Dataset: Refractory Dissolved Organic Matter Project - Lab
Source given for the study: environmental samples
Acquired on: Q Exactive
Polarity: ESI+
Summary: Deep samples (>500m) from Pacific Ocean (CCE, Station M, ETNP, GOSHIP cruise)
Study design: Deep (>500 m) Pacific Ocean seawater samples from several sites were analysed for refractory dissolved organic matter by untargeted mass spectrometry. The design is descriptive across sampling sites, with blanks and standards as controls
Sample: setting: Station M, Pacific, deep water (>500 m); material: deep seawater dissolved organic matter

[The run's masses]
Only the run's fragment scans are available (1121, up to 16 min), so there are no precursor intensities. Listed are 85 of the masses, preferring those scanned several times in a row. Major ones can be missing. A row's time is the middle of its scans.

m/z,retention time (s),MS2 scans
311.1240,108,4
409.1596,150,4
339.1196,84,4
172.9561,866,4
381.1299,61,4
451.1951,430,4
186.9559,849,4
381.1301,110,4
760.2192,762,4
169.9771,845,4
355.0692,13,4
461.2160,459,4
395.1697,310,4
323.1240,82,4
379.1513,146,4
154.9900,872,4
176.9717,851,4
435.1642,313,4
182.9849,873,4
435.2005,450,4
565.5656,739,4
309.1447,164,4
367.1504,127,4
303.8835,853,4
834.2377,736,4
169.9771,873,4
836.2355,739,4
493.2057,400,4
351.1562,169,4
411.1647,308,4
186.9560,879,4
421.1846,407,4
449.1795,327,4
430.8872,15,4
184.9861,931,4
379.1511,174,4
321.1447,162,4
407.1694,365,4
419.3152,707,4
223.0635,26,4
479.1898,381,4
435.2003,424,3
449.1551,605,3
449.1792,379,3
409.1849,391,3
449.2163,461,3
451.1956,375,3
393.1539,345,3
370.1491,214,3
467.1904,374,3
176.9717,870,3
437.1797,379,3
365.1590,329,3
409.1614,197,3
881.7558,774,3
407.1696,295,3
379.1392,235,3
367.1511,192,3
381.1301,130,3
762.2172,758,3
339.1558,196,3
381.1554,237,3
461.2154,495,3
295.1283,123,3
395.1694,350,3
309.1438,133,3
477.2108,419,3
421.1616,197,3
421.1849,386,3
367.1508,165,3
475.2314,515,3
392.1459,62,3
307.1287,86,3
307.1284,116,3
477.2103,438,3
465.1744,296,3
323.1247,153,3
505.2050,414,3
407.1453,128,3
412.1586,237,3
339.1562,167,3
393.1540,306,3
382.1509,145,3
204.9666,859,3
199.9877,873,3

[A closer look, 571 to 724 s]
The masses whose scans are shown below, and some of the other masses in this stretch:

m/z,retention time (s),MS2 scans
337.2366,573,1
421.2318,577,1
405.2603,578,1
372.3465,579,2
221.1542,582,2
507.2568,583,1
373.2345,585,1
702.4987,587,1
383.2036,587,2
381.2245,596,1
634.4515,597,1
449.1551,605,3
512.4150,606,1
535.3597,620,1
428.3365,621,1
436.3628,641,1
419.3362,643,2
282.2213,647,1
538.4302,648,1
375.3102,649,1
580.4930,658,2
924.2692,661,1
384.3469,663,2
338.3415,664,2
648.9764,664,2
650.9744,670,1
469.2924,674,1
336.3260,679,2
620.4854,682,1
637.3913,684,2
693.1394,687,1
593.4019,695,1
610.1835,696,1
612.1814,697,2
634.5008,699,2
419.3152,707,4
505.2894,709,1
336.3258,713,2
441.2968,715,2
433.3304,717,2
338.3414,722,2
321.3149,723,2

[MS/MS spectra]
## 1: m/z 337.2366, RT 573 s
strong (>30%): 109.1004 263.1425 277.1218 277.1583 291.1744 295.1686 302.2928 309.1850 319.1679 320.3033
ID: Ion formula probably C20H33O4+.

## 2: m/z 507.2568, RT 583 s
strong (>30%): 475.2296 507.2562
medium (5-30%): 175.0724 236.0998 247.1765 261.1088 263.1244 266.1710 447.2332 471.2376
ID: Likely formula C25H40O9 ([M+Na]+, ion C25H40NaO9+).
Chance of each structure for C25H40O9 [M+Na]+: COCC(O)C1OC(=O)C(COC)C2CCC3C4OC2(C(C)=CC1C)C3C(O)C(COC)C4O 0.11; not listed 0.89
Fragment ions: 175.0724 C9H12NaO2+; 261.1088 C13H18NaO4+; 263.1244 C13H20NaO4+; 447.2332 C23H36NaO7+ (C2H4O2 lost); 475.2296 C24H36NaO8+ (CH4O lost); 507.2562 precursor

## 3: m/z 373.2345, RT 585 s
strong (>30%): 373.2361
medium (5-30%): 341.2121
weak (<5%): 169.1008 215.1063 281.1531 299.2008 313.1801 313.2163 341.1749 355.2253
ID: Low-mass fragments fit 169.1008 C13H13+. No confident formula. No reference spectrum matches.

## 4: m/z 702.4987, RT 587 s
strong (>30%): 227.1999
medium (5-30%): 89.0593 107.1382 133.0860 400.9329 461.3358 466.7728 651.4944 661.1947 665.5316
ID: [M+NH4]+ of C34H68O13; a weak lead is CCCCCCCCCCCC(=O)OCCOCCOCCOCCOCCOCCOCCOCCOCCOCCOCCO or something close to it. A better scan would help confirm this.
Fragment ions: 89.0593 C4H9O2+; 133.0860 C6H13O3+; 227.1999 C14H27O2+

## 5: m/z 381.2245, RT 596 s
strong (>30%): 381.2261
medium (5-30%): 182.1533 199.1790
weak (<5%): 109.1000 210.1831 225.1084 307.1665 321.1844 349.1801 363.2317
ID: Low-mass fragments fit 109.1000 C8H13+. No confident formula. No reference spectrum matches.

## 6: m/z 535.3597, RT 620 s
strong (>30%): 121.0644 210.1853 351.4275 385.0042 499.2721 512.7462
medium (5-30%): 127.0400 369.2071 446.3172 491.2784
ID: Low-mass fragments fit 121.0644 C8H9O+. No confident formula. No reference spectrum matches.

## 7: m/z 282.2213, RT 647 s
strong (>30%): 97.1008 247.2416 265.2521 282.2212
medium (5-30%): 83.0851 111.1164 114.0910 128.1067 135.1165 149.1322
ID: Ion formula probably C20H28N+. This spectrum alone may not be enough to confirm it.
Fragment ions: 83.0851 C6H11+ (C14H17N lost); 97.1008 C7H13+ (C13H15N lost); 111.1164 C8H15+ (C12H13N lost); 135.1165 C10H15+ (C10H13N lost); 149.1322 C11H17+ (C9H11N lost); 282.2212 precursor

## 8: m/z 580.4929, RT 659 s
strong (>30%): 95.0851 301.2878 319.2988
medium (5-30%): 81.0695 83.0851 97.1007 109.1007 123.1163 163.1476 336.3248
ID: Ion formula probably C35H66NO5+.
Fragment ions: 81.0695 C6H9+; 83.0851 C6H11+; 95.0851 C7H11+; 97.1007 C7H13+; 109.1007 C8H13+; 123.1163 C9H15+; 163.1476 C12H19+; 301.2878 C22H37+; 319.2988 C22H39O+; 336.3248 C22H42NO+

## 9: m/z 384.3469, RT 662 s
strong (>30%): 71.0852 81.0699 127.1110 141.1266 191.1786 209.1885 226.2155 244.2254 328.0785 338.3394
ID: Ion formula C23H46NO3+; adduct and structure open.
Chance of each structure for C23H45NO3 [M+H]+: (14-amino-14-oxotetradecyl) nonanoate, CCCCCCCCC(=O)OCCCCCCCCCCCCCC(N)=O 0.11; Serinolamide A, CCCCCCCCCCCCCC=CCCC(=O)N(C)C(CO)COC 0.10; not listed 0.79
Fragment ions: 71.0852 C5H11+; 81.0699 C6H9+; 127.1110 C8H15O+; 141.1266 C9H17O+; 191.1786 C14H23+; 209.1885 C14H25O+ (C9H21NO2 lost); 226.2155 C14H28NO+ (C9H18O2 lost); 244.2254 C14H30NO2+ (C9H16O lost); 338.3394 C22H44NO+ (CH2O2 lost)

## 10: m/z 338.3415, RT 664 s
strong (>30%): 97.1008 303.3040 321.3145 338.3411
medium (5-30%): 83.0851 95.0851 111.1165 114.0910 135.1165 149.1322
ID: Ion formula C22H44NO+; adduct and structure open. Likely class: Fatty Acyls.
Fragment ions: 83.0851 C6H11+; 95.0851 C7H11+; 97.1008 C7H13+; 111.1165 C8H15+; 114.0910 C6H12NO+; 135.1165 C10H15+; 149.1322 C11H17+; 303.3040 C22H39+ (H2O + NH3 lost); 321.3145 C22H41O+ (NH3 lost); 338.3411 precursor

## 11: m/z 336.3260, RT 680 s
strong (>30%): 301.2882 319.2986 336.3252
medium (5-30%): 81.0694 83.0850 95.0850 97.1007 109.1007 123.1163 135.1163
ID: Ion formula C22H42NO+; adduct and structure open.
Fragment ions: 81.0694 C6H9+; 83.0850 C6H11+; 95.0850 C7H11+; 97.1007 C7H13+; 109.1007 C8H13+; 123.1163 C9H15+; 135.1163 C10H15+; 301.2882 C22H37+ (H2O + NH3 lost); 319.2986 C22H39O+ (NH3 lost); 336.3252 precursor

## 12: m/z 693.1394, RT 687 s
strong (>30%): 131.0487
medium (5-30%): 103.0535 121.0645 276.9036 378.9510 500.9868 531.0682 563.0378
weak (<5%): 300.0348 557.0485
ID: Low-mass fragments fit 121.0645 C8H9O+, 103.0535 C8H7+. No confident formula. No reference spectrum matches.

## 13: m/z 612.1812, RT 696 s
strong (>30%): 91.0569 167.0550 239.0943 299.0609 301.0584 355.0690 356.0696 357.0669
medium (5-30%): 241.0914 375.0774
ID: No confident formula. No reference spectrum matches.

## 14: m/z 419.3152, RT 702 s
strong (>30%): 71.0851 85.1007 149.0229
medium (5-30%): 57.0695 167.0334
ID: Best formula C26H42O4 as [M+H]+; not identified further.
Fragment ions: 57.0695 C4H9+; 71.0851 C5H11+; 85.1007 C6H13+; 149.0229 C8H5O3+; 167.0334 C8H7O4+

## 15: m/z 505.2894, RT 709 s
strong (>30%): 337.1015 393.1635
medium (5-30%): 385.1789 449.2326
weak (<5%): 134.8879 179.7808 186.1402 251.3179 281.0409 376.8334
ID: Formula candidates: C27H41N2O7+, score 0.12. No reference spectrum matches.

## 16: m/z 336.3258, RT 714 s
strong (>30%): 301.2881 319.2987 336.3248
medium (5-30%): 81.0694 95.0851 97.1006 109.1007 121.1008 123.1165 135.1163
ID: Ion formula C22H42NO+; adduct and structure open.
Fragment ions: 81.0694 C6H9+; 95.0851 C7H11+; 97.1006 C7H13+; 109.1007 C8H13+; 121.1008 C9H13+; 123.1165 C9H15+; 135.1163 C10H15+; 301.2881 C22H37+ (H2O + NH3 lost); 319.2987 C22H39O+ (NH3 lost); 336.3248 precursor

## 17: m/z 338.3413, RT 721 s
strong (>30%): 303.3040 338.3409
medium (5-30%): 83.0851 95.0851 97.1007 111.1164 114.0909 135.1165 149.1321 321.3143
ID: Likely formula C22H43NO ([M+H]+, ion C22H44NO+). Likely class: Fatty Acyls.
Fragment ions: 83.0851 C6H11+; 95.0851 C7H11+; 97.1007 C7H13+; 111.1164 C8H15+; 114.0909 C6H12NO+; 135.1165 C10H15+; 149.1321 C11H17+; 303.3040 C22H39+ (H2O + NH3 lost); 321.3143 C22H41O+ (NH3 lost); 338.3409 precursor

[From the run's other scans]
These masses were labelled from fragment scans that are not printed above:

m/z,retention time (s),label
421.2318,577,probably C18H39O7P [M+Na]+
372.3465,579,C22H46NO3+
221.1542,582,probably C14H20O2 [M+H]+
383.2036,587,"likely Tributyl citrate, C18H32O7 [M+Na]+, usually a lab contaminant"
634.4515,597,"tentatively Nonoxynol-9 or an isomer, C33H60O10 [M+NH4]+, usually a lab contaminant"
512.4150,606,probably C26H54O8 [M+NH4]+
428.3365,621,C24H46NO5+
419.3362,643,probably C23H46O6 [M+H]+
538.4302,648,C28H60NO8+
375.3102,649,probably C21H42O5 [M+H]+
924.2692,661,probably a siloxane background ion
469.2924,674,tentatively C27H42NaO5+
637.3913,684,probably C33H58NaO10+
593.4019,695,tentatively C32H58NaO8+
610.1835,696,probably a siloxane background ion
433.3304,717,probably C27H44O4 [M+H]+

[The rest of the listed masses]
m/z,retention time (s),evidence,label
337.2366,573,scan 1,tentatively C20H33O4+
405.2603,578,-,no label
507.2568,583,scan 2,probably C25H40O9 [M+Na]+
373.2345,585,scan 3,no label
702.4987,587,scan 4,"tentatively CCCCCCCCCCCC(=O)OCCOCCOCCOCCOCCOCCOCCOCCOCCOCCOCCO or an isomer, C34H68O13 [M+NH4]+, usually a lab contaminant"
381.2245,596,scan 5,no label
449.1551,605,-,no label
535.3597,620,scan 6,no label
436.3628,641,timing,probably [M+NH4]+ of the molecule that gives 419.3362 (C23H46O6)
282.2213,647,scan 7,tentatively C20H28N+
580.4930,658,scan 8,tentatively C35H66NO5+
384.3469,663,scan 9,C23H46NO3+
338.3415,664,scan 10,C22H44NO+
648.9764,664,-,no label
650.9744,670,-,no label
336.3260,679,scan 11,C22H42NO+
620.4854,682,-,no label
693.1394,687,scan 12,no label
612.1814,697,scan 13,no label
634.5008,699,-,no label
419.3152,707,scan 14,probably C26H42O4 [M+H]+
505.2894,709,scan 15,no label
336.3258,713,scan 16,C22H42NO+
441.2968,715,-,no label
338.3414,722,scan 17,probably C22H43NO [M+H]+
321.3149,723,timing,probably [M+H-NH3]+ of the molecule that gives 338.3414 (C22H43NO)

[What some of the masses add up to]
- At 643 s, 2 masses probably come from one molecule, C23H46O6: 419.3362 [M+H]+ and 436.3628 [M+NH4]+.
- At 722 s, 2 masses probably come from one molecule, C22H43NO: 338.3414 [M+H]+ and 321.3149 [M+H-NH3]+.